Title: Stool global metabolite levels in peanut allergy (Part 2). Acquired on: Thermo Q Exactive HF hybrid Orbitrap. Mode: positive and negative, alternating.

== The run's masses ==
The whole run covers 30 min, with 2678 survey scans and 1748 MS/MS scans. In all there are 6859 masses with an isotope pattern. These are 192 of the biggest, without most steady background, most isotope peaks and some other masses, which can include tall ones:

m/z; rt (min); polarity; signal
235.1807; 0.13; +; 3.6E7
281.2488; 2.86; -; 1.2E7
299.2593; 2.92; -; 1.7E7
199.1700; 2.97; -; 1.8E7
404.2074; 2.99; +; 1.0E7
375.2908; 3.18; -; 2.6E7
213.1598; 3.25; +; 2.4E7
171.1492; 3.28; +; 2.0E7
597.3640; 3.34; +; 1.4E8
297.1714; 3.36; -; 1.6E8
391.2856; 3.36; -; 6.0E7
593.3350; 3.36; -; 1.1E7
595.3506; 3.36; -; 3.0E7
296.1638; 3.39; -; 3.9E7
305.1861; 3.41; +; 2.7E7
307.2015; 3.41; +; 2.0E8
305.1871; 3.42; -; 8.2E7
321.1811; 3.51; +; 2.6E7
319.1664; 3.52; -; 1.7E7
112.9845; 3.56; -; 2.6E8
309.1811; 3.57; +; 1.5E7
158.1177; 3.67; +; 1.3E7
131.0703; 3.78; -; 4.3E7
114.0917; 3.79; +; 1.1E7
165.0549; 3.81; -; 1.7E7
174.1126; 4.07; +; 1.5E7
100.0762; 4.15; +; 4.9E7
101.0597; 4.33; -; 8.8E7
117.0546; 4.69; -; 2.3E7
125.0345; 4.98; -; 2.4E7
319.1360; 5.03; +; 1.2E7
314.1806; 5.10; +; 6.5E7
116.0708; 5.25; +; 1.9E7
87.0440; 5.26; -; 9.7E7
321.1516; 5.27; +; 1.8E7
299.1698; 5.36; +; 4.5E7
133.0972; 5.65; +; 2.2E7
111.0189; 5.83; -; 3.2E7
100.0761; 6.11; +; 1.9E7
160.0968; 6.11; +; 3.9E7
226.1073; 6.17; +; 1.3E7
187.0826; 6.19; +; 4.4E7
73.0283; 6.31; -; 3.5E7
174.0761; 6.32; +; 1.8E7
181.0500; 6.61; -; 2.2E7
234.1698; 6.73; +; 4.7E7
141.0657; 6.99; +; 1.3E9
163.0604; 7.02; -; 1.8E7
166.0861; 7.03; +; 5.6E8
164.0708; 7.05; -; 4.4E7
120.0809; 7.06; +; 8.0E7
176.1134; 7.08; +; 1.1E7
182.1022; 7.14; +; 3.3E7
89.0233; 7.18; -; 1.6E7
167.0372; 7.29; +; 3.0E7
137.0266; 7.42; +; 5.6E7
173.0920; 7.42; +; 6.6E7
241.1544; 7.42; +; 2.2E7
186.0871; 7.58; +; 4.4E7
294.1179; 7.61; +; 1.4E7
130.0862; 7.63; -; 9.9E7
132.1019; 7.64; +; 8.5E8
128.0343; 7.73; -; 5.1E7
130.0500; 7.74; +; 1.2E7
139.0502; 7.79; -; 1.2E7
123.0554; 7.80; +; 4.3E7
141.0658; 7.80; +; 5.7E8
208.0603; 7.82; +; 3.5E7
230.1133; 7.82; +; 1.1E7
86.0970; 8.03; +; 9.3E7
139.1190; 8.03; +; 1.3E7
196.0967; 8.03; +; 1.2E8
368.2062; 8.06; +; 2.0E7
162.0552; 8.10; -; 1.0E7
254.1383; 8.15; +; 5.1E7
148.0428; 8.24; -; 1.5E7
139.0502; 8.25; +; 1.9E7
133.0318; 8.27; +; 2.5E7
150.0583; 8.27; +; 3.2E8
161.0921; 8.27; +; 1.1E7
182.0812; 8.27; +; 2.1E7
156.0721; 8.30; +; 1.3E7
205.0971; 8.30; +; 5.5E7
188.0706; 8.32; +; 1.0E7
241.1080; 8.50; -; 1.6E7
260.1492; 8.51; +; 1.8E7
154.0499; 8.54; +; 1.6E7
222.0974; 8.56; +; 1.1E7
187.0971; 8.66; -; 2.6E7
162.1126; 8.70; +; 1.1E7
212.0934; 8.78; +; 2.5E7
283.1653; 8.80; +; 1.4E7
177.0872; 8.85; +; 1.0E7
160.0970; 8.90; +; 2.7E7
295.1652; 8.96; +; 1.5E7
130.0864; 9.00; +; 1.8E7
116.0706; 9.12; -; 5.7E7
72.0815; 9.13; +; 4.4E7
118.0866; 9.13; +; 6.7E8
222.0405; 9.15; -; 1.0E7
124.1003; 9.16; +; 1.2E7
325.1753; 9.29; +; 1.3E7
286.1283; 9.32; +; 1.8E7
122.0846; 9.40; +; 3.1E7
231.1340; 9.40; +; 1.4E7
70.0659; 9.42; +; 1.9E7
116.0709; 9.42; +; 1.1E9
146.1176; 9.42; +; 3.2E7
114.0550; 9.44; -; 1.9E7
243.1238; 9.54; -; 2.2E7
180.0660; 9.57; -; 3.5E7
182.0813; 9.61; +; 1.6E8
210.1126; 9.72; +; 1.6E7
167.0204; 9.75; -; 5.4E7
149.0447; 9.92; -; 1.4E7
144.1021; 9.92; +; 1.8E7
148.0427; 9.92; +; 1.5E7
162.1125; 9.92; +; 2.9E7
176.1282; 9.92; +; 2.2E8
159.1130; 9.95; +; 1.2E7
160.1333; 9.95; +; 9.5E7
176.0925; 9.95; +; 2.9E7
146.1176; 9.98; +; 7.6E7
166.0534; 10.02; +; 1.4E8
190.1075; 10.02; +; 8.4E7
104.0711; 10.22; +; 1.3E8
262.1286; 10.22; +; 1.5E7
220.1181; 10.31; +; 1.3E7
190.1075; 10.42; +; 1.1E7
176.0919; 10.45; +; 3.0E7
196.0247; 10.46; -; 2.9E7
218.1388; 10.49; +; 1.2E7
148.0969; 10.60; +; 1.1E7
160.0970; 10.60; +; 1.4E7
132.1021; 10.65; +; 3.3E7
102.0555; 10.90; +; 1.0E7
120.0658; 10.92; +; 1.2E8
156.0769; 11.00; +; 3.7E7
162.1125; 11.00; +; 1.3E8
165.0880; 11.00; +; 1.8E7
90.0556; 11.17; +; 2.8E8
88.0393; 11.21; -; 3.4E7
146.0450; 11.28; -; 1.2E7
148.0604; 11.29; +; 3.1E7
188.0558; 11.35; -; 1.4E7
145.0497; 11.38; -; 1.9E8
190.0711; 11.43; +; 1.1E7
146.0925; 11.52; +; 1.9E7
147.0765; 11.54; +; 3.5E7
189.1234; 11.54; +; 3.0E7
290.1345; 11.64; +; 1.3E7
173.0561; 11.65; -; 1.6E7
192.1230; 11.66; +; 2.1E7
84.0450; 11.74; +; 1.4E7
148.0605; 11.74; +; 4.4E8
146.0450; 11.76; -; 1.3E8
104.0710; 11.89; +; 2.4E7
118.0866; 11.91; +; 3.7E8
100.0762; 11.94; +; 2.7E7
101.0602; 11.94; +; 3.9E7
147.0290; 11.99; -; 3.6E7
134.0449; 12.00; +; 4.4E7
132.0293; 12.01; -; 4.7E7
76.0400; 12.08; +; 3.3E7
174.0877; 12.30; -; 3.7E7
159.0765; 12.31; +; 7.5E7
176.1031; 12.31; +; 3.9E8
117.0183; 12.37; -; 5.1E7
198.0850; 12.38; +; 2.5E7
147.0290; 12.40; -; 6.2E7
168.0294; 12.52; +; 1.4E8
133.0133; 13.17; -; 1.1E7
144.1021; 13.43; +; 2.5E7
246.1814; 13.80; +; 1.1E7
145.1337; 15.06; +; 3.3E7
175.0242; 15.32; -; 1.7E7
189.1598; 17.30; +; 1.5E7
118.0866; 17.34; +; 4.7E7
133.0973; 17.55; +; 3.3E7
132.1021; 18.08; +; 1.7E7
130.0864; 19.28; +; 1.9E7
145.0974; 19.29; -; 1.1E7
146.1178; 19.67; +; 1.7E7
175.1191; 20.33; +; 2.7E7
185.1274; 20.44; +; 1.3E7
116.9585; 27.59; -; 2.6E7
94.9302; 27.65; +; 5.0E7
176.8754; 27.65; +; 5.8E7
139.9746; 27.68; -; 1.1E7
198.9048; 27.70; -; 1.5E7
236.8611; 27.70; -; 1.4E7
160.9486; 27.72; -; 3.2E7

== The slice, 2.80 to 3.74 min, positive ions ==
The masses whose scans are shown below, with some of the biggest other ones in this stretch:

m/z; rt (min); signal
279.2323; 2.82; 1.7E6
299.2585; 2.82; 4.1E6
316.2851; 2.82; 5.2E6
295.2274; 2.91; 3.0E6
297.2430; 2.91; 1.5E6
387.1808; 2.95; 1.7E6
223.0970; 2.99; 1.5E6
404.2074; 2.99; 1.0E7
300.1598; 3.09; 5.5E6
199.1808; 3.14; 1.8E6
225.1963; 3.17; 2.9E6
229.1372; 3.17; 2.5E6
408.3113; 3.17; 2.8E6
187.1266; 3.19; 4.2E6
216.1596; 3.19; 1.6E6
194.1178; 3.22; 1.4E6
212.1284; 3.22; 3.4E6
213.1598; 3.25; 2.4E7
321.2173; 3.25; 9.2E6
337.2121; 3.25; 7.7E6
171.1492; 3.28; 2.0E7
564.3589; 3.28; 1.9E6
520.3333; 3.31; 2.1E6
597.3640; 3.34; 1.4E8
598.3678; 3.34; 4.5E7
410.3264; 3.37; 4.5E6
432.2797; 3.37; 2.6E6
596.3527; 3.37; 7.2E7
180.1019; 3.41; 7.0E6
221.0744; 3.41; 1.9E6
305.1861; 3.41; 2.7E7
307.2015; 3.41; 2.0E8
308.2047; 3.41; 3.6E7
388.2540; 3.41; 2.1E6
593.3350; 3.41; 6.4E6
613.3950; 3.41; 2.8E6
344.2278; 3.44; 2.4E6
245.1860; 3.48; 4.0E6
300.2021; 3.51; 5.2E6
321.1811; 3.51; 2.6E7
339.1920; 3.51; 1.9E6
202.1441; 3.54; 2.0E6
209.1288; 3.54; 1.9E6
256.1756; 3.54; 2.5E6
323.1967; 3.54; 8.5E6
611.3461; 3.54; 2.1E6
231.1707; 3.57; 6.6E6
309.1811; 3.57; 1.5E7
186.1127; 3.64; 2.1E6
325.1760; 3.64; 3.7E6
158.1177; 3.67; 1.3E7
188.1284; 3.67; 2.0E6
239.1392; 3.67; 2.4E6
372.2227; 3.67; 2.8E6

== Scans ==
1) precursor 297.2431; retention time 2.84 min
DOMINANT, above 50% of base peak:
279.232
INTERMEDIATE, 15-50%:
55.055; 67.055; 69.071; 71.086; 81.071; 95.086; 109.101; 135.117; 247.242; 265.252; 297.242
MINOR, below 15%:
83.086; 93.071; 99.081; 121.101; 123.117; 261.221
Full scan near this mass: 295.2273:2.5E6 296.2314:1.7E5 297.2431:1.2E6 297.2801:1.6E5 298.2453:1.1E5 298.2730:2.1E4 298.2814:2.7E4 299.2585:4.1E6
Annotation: Ion formula C18H33O3+; adduct and structure open. (p = 1.00).
Peaks: 297.242 precursor; 279.232 C18H31O2+ (loss of H2O); 261.221 C18H29O+ (loss of 2 H2O); 135.117 C10H15+ (loss of C8H18O3); 123.117 C9H15+ (loss of C9H18O3); 121.101 C9H13+ (loss of C9H20O3); 109.101 C8H13+ (loss of C10H20O3); 99.081 C6H11O+ (loss of C12H22O2); 95.086 C7H11+; 93.071 C7H9+; 83.086 C6H11+; 81.071 C6H9+; 71.086 C5H11+; 69.071 C5H9+; 67.055 C5H7+; 55.055 C4H7+

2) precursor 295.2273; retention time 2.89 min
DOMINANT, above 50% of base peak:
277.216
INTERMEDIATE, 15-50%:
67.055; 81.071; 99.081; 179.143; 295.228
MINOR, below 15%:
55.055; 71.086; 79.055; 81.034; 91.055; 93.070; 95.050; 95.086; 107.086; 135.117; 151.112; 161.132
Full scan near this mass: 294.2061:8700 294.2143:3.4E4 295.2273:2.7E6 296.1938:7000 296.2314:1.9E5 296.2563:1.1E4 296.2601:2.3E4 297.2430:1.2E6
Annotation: Likely formula C18H30O3 ([M+H]+, ion C18H31O3+). (p = 0.91).
Peaks: 295.228 precursor; 277.216 C18H29O2+ (loss of H2O); 179.143 C12H19O+ (loss of C6H12O2); 161.132 C12H17+ (loss of C6H14O3); 151.112 C10H15O+ (loss of C8H16O2); 135.117 C10H15+ (loss of C8H16O3); 107.086 C8H11+ (loss of C10H20O3); 99.081 C6H11O+ (loss of C12H20O2); 95.086 C7H11+; 95.050 C6H7O+; 93.070 C7H9+; 91.055 C7H7+; 81.071 C6H9+; 81.034 C5H5O+; 79.055 C6H7+; 71.086 C5H11+; 67.055 C5H7+; 55.055 C4H7+

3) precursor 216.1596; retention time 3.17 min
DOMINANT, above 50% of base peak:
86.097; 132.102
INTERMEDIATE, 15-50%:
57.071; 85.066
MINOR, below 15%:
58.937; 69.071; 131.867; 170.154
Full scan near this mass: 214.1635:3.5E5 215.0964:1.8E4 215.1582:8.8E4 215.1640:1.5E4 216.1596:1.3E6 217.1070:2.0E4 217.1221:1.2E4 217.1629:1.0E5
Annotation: Likely formula C11H21NO3 ([M+H]+, ion C11H22NO3+). (p = 0.97). Likely class: Carboxylic acids and derivatives.
Candidates for C11H21NO3 [M+H]+, with the chance of each: 4-methyl-2-(3-methylbutanoylamino)pentanoic acid, CC(C)CC(=O)NC(CC(C)C)C(=O)O (in silico): 5%; 4-methyl-2-(2-methylbutanoylamino)pentanoic acid, CCC(C)C(=O)NC(CC(C)C)C(=O)O: 5%; other: 90%
Peaks: 170.154 C10H20NO+ (loss of CH2O2); 132.102 C6H14NO2+ (loss of C5H8O); 86.097 C5H12N+ (loss of C6H10O3); 85.066 C5H9O+ (loss of C6H13NO2); 57.071 C4H9+ (loss of C7H13NO3)

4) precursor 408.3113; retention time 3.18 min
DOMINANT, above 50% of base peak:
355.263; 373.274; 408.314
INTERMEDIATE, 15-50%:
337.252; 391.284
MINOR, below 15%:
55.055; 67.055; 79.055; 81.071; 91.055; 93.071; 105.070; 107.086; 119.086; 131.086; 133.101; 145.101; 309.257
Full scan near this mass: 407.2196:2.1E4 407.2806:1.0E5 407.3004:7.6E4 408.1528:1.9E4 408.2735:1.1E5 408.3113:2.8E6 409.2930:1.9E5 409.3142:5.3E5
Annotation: Likely formula C24H38O4 ([M+NH4]+, ion C24H42NO4+). (p = 0.81). Likely class: Steroids and steroid derivatives.
Candidates for C24H38O4 [M+NH4]+, with the chance of each: 7alpha-hydroxy-3-oxo-5beta-cholan-24-oate, CC(CCC(=O)O)C1CCC2C3C(O)CC4CC(=O)CCC4(C)C3CCC12C: 24%; 12alpha-hydroxy-3-oxo-5beta-cholan-24-oate, CC(CCC(=O)O)C1CCC2C3CCC4CC(=O)CCC4(C)C3CC(O)C12C: 22%; CC(CCC(=O)O)C1CCC2C3CC(=O)C4CC(O)CCC4(C)C3CCC12C: 11%; 1alpha-Hydroxy-3-oxo-5beta-cholan-24-oic Acid, CC(CCC(=O)O)C1CCC2C3CCC4CC(=O)CC(O)C4(C)C3CCC12C: 4%; 7-Ketoisodeoxycholic acid, CC(CCC(=O)O)C1CCC2C3C(=O)CC4CCCCC4(C)C3CC(O)C12C: 4%; other: 35%
Peaks: 408.314 precursor; 391.284 C24H39O4+ (loss of NH3); 373.274 C24H37O3+ (loss of H2O + NH3); 355.263 C24H35O2+ (loss of 2 H2O + NH3); 337.252 C24H33O+; 309.257 C23H33+; 145.101 C11H13+; 133.101 C10H13+; 131.086 C10H11+; 119.086 C9H11+; 107.086 C8H11+; 105.070 C8H9+; 93.071 C7H9+; 91.055 C7H7+; 81.071 C6H9+; 79.055 C6H7+; 67.055 C5H7+; 55.055 C4H7+

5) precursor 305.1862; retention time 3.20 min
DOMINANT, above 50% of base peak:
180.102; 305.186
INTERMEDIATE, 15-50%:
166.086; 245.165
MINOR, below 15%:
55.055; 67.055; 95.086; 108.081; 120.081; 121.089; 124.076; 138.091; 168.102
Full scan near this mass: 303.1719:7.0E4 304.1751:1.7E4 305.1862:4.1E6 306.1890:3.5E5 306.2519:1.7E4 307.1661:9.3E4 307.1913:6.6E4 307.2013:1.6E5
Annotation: Ion formula C17H25N2O3+; adduct and structure open. (p = 0.98).
Peaks: 305.186 precursor; 245.165 C15H21N2O+ (loss of C2H4O2); 180.102 C10H14NO2+ (loss of C7H11NO); 168.102 C9H14NO2+ (loss of C8H11NO); 166.086 C9H12NO2+ (loss of C8H13NO); 138.091 C8H12NO+ (loss of C9H13NO2); 124.076 C7H10NO+ (loss of C10H15NO2); 121.089 C8H11N+•; 120.081 C8H10N+ (loss of C9H15NO3); 108.081 C7H10N+ (loss of C10H15NO3); 95.086 C7H11+; 67.055 C5H7+

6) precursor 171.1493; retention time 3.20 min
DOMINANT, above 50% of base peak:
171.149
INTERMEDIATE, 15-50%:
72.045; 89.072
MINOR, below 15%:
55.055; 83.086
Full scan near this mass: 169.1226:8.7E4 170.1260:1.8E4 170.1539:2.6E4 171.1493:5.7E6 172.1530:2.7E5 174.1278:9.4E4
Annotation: Likely formula C9H18N2O ([M+H]+, ion C9H19N2O+). (p = 0.90).
Candidates for C9H18N2O [M+H]+, with the chance of each: 3-Cyclohexyl-1,1-dimethylurea, CN(C)C(=O)NC1CCCCC1: 28%; other: 72%
Peaks: 171.149 precursor; 89.072 C3H9N2O+ (loss of C6H10); 83.086 C6H11+ (loss of C3H8N2O); 72.045 C3H6NO+ (loss of C6H13N); 55.055 C4H7+ (loss of C5H12N2O)

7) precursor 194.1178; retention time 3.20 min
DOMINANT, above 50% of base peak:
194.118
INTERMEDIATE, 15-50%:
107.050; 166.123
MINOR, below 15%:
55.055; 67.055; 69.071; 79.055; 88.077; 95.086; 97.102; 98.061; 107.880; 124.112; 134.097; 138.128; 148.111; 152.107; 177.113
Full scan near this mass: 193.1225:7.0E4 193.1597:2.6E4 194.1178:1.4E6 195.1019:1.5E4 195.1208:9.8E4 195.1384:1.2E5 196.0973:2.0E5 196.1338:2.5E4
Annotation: Ion formula C11H16NO2+; adduct and structure open. (p = 0.98).
Peaks: 194.118 precursor; 166.123 C10H16NO+ (loss of CO); 152.107 C9H14NO+ (loss of C2H2O); 148.111 C10H14N+ (loss of CH2O2); 138.128 C9H16N+ (loss of C2O2); 134.097 C9H12N+ (loss of C2H4O2); 124.112 C8H14N+ (loss of C3H2O2); 107.050 C7H7O+ (loss of C4H9NO); 98.061 C5H8NO+ (loss of C6H8O); 97.102 C7H13+ (loss of C4H3NO2); 95.086 C7H11+ (loss of C4H5NO2); 88.077 C4H10NO+ (loss of C7H6O); 79.055 C6H7+ (loss of C5H9NO2); 69.071 C5H9+ (loss of C6H7NO2); 67.055 C5H7+ (loss of C6H9NO2); 55.055 C4H7+ (loss of C7H9NO2)

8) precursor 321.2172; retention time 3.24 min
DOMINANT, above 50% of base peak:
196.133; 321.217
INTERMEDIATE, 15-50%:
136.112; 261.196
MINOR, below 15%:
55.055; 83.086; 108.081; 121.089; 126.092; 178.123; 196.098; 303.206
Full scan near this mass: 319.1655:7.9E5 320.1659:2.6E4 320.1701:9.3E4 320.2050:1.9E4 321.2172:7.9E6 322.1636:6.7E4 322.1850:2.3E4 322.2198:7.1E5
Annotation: Ion formula probably C18H29N2O3+. (p = 0.81).
Peaks: 321.217 precursor; 303.206 C18H27N2O2+ (loss of H2O); 261.196 C16H25N2O+ (loss of C2H4O2); 196.133 C11H18NO2+ (loss of C7H11NO); 196.098 C10H14NO3+ (loss of C8H15N); 178.123 C11H16NO+ (loss of C7H13NO2); 136.112 C9H14N+ (loss of C9H15NO3); 126.092 C7H12NO+ (loss of C11H17NO2); 108.081 C7H10N+; 83.086 C6H11+; 55.055 C4H7+

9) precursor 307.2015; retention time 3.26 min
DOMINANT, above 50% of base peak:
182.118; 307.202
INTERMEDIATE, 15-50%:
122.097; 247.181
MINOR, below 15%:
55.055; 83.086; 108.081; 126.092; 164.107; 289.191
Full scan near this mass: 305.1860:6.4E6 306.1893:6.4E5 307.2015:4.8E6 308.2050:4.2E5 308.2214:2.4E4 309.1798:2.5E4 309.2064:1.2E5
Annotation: Ion formula probably C17H27N2O3+. (p = 0.51).
Peaks: 307.202 precursor; 289.191 C17H25N2O2+ (loss of H2O); 247.181 C15H23N2O+ (loss of C2H4O2); 182.118 C10H16NO2+ (loss of C7H11NO); 164.107 C10H14NO+ (loss of C7H13NO2); 126.092 C7H12NO+ (loss of C10H15NO2); 122.097 C8H12N+ (loss of C9H15NO3); 108.081 C7H10N+ (loss of C10H17NO3); 83.086 C6H11+; 55.055 C4H7+

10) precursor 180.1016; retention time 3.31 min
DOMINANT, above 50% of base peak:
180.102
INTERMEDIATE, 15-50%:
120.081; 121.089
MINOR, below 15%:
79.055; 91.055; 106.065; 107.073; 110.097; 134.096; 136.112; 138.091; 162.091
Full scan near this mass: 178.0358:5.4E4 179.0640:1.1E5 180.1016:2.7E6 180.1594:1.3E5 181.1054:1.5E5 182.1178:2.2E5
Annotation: Elutes with scan 5, which has this ion among its fragments, so it may be a piece broken off in the ion source. From this scan alone: Ion formula C10H14NO2+; adduct and structure open. (p = 1.00). Likely class: Pyridines and derivatives.
Peaks: 180.102 precursor; 162.091 C10H12NO+ (loss of H2O); 138.091 C8H12NO+ (loss of C2H2O); 136.112 C9H14N+ (loss of CO2); 134.096 C9H12N+ (loss of CH2O2); 121.089 C8H11N+•; 120.081 C8H10N+ (loss of C2H4O2); 110.097 C7H12N+ (loss of C3H2O2); 106.065 C7H8N+ (loss of C3H6O2); 79.055 C6H7+ (loss of C4H7NO2)

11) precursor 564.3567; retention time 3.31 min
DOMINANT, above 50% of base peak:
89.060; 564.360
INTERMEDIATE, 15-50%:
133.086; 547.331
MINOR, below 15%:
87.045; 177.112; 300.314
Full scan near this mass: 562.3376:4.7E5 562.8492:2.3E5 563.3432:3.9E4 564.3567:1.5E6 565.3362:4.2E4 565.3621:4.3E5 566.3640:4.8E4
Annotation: Level 3: C24H50O13 | [M+NH4]+ | dodecaethylene glycol or isomer | O(CCOCCOCCOCCO)CCOCCOCCOCCOCCOCCOCCOCCO. Class: Organooxygen compounds.
Peaks: 564.360 precursor; 547.331 C24H51O13+ (loss of NH3); 177.112 C8H17O4+; 133.086 C6H13O3+; 89.060 C4H9O2+; 87.045 C4H7O2+

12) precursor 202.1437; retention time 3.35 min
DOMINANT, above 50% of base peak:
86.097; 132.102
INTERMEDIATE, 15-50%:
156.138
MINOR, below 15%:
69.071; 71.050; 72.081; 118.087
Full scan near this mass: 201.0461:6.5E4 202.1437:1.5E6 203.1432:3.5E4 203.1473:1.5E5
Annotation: Likely formula C10H19NO3 ([M+H]+, ion C10H20NO3+). (p = 0.96). Likely class: Carboxylic acids and derivatives.
Peaks: 156.138 C9H18NO+ (loss of CH2O2); 132.102 C6H14NO2+ (loss of C4H6O); 118.087 C5H12NO2+ (loss of C5H8O); 86.097 C5H12N+ (loss of C5H8O3); 72.081 C4H10N+ (loss of C6H10O3); 71.050 C4H7O+ (loss of C6H13NO2)

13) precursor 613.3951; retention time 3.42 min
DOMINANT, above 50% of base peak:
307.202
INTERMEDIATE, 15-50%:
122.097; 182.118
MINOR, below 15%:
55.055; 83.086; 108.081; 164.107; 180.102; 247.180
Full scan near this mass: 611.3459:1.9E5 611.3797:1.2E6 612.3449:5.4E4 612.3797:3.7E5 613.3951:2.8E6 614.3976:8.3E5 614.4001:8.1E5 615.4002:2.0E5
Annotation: The ion at 307.202 would be the monomer if this is a proton-bound dimer. By mass alone: 122.097 C8H12N+, 83.086 C6H11+, 55.055 C4H7+. No formula scored well. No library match.

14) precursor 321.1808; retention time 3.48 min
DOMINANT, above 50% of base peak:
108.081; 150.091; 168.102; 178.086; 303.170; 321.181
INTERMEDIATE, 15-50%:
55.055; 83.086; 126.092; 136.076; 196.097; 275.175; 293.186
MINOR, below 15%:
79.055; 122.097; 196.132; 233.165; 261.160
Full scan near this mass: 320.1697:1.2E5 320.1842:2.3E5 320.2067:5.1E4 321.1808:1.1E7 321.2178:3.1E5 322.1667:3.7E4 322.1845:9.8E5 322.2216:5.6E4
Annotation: Likely formula C17H24N2O4 ([M+H]+, ion C17H25N2O4+). (p = 0.91).
Peaks: 321.181 precursor; 303.170 C17H23N2O3+ (loss of H2O); 293.186 C16H25N2O3+ (loss of CO); 275.175 C16H23N2O2+ (loss of CH2O2); 261.160 C15H21N2O2+ (loss of C2H4O2); 233.165 C14H21N2O+ (loss of C3H4O3); 196.132 C11H18NO2+ (loss of C6H7NO2); 196.097 C10H14NO3+ (loss of C7H11NO); 178.086 C10H12NO2+ (loss of C7H13NO2); 168.102 C9H14NO2+ (loss of C8H11NO2); 150.091 C9H12NO+ (loss of C8H13NO3); 136.076 C8H10NO+ (loss of C9H15NO3); 126.092 C7H12NO+ (loss of C10H13NO3); 122.097 C8H12N+ (loss of C9H13NO4); 108.081 C7H10N+; 83.086 C6H11+; 79.055 C6H7+; 55.055 C4H7+

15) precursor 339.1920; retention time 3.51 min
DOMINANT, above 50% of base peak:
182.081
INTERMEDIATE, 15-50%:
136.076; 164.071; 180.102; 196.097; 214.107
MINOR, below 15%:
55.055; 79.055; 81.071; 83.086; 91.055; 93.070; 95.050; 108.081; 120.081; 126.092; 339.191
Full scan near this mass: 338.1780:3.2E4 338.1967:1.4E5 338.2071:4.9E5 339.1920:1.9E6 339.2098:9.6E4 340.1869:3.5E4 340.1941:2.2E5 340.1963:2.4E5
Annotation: Ion formula C17H27N2O5+; adduct and structure open. Another ion of the same compound would help confirm this. (p = 0.98).
Peaks: 339.191 precursor; 214.107 C10H16NO4+ (loss of C7H11NO); 196.097 C10H14NO3+ (loss of C7H13NO2); 182.081 C9H12NO3+ (loss of C8H15NO2); 180.102 C10H14NO2+ (loss of C7H13NO3); 164.071 C9H10NO2+ (loss of C8H17NO3); 136.076 C8H10NO+; 126.092 C7H12NO+; 91.055 C7H7+; 55.055 C4H7+

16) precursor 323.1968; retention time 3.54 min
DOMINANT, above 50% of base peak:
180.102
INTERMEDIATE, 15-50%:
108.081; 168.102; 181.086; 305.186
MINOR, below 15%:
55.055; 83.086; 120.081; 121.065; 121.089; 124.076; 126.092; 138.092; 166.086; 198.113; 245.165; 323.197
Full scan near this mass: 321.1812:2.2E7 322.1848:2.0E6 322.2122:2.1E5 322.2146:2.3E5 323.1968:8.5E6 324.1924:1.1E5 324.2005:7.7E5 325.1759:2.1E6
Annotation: Ion formula probably C17H27N2O4+. Another ion of the same compound would help confirm this. (p = 0.90).
Peaks: 323.197 precursor; 305.186 C17H25N2O3+ (loss of H2O); 245.165 C15H21N2O+ (loss of C2H6O3); 198.113 C10H16NO3+ (loss of C7H11NO); 181.086 C10H13O3+ (loss of C7H14N2O); 180.102 C10H14NO2+ (loss of C7H13NO2); 168.102 C9H14NO2+ (loss of C8H13NO2); 166.086 C9H12NO2+ (loss of C8H15NO2); 138.092 C8H12NO+ (loss of C9H15NO3); 126.092 C7H12NO+ (loss of C10H15NO3); 121.065 C8H9O+; 120.081 C8H10N+; 108.081 C7H10N+; 55.055 C4H7+

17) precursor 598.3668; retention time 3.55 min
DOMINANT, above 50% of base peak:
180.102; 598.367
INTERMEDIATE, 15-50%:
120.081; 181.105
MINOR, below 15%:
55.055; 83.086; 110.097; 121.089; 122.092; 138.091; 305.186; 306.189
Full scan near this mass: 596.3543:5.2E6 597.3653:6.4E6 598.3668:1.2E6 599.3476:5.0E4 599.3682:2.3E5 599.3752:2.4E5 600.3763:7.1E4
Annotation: By mass alone: 120.081 C8H10N+, 55.055 C4H7+. Possible markers: 120.081 (phenylalanine immonium). No formula scored well. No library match.

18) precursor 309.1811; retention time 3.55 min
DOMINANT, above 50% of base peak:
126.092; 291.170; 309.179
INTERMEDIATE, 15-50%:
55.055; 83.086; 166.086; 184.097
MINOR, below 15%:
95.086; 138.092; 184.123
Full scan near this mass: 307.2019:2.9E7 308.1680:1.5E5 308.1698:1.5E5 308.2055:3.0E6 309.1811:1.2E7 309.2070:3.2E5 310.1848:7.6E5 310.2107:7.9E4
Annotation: Ion formula probably C16H25N2O4+. This spectrum alone may not be enough to confirm it. (p = 0.58).
Peaks: 309.179 precursor; 291.170 C16H23N2O3+ (loss of H2O); 184.097 C9H14NO3+ (loss of C7H11NO); 166.086 C9H12NO2+ (loss of C7H13NO2); 138.092 C8H12NO+ (loss of C8H13NO3); 126.092 C7H12NO+ (loss of C9H13NO3); 95.086 C7H11+; 83.086 C6H11+; 55.055 C4H7+

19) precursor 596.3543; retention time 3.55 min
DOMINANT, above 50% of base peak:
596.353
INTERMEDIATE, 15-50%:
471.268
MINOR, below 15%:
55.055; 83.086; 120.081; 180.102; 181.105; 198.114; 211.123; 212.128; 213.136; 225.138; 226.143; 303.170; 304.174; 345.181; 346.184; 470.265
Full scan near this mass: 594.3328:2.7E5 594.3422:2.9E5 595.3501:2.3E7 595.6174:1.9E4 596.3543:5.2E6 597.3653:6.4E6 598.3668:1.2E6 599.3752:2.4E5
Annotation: By mass alone: 120.081 C8H10N+, 83.086 C6H11+, 55.055 C4H7+. No formula scored well. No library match.

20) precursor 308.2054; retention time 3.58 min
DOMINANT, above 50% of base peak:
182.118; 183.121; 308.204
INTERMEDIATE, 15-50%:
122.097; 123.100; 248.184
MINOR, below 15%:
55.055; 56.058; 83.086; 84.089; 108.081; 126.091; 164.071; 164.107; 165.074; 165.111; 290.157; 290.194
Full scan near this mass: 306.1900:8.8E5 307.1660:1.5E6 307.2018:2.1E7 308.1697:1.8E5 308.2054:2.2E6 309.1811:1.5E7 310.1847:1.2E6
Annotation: Ion formula probably C17H27N2O3+. The selected precursor is its M+1 isotope peak.

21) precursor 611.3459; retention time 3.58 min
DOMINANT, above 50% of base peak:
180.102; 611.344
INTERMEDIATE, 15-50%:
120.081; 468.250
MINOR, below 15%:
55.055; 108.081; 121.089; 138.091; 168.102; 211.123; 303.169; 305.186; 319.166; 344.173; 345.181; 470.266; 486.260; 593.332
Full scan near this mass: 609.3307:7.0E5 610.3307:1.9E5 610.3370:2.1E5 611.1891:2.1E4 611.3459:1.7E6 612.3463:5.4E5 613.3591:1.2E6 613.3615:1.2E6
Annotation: Ion formula probably C33H47N4O7+. Another ion of the same compound would help confirm this. (p = 0.65).
Peaks: 611.344 precursor; 593.332 C33H45N4O6+ (loss of H2O); 486.260 C26H36N3O6+ (loss of C7H11NO); 470.266 C26H36N3O5+ (loss of C7H11NO2); 468.250 C26H34N3O5+ (loss of C7H13NO2); 319.166 C17H23N2O4+; 305.186 C17H25N2O3+; 303.169 C17H23N2O3+; 211.123 C14H15N2+; 180.102 C10H14NO2+; 138.091 C8H12NO+; 121.089 C8H11N+•; 120.081 C8H10N+; 108.081 C7H10N+; 55.055 C4H7+

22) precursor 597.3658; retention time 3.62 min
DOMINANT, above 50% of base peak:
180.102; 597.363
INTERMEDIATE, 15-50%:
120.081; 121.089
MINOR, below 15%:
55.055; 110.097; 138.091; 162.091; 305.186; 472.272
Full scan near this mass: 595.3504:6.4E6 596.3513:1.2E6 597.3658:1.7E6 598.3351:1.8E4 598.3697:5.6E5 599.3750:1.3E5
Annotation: By mass alone: 120.081 C8H10N+, 55.055 C4H7+. Possible markers: 120.081 (phenylalanine immonium). Tentative formulas, best first: C31H54N2O7P+, score 0.09. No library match.

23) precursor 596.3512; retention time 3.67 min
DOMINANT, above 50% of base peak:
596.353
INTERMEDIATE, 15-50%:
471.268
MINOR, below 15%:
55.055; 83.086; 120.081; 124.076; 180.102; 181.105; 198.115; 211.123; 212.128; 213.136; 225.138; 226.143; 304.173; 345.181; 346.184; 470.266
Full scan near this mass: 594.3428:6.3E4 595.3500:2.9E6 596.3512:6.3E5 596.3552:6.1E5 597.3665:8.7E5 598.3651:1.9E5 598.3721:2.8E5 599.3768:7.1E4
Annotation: By mass alone: 120.081 C8H10N+, 83.086 C6H11+, 55.055 C4H7+. No formula scored well. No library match.

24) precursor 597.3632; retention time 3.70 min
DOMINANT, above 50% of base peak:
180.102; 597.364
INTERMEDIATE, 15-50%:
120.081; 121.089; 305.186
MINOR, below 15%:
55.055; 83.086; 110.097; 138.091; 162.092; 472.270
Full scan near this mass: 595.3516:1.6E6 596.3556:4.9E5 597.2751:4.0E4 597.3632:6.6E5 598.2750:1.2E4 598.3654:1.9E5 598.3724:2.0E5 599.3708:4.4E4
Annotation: By mass alone: 120.081 C8H10N+, 55.055 C4H7+. Possible markers: 120.081 (phenylalanine immonium). No formula scored well. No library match.

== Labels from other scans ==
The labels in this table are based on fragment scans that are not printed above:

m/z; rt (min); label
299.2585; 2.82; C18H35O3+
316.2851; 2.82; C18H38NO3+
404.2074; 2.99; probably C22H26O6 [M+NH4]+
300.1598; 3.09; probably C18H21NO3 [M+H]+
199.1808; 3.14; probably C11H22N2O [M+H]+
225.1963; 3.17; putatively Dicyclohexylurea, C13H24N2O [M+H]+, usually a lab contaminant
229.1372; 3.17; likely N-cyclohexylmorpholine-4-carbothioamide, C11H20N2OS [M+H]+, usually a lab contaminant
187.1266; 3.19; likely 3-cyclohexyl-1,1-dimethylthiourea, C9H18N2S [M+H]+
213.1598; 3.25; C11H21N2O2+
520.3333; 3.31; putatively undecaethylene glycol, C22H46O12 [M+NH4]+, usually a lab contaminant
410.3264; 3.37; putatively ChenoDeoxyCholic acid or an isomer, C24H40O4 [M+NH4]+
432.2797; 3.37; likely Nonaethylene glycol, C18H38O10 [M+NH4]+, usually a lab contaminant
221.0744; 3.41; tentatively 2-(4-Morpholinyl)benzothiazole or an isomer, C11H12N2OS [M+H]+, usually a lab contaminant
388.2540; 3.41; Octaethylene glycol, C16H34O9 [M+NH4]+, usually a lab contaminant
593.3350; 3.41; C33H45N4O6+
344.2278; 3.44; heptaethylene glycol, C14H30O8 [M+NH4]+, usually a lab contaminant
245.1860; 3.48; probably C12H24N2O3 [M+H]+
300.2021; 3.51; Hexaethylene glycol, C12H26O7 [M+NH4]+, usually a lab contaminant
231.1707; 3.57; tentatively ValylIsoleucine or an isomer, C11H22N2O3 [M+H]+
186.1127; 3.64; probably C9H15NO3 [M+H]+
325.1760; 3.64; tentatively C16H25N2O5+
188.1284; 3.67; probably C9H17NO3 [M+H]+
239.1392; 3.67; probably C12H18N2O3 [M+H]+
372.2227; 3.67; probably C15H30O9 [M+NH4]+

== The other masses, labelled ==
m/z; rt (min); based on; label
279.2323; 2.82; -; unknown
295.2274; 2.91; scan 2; probably C18H30O3 [M+H]+
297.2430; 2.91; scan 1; C18H33O3+
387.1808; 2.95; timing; probably [M+H]+ of the molecule that gives 404.2074 (C22H26O6)
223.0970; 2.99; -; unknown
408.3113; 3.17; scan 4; probably C24H38O4 [M+NH4]+
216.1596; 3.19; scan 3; probably C11H21NO3 [M+H]+
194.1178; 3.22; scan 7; C11H16NO2+
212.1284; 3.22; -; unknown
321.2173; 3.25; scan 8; tentatively C18H29N2O3+
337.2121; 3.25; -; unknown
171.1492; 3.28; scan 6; probably C9H18N2O [M+H]+
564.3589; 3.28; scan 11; tentatively dodecaethylene glycol or an isomer, C24H50O13 [M+NH4]+, usually a lab contaminant
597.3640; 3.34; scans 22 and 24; unknown
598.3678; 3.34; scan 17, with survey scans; probably an isotope peak of 597.3640
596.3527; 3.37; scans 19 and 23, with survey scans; probably an isotope peak of 595.3495
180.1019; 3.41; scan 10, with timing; C10H14NO2+, probably an in-source fragment of the molecule that gives 305.1861 (C17H25N2O3+)
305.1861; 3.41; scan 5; C17H25N2O3+
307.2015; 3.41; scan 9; tentatively C17H27N2O3+
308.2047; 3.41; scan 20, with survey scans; probably an isotope peak of 307.2015
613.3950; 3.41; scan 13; unknown
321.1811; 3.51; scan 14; probably C17H24N2O4 [M+H]+
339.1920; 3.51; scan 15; probably C17H27N2O5+
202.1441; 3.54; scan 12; probably C10H19NO3 [M+H]+
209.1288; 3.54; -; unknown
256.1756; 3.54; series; likely a PEG-type polymer or detergent, in a series 44.026 Da apart in neutral mass
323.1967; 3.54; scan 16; tentatively C17H27N2O4+
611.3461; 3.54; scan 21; tentatively C33H47N4O7+
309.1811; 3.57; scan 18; tentatively C16H25N2O4+
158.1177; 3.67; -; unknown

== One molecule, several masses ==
- At 2.99 min, 2 masses probably come from one molecule, C22H26O6: 404.2074 [M+NH4]+ and 387.1808 [M+H]+.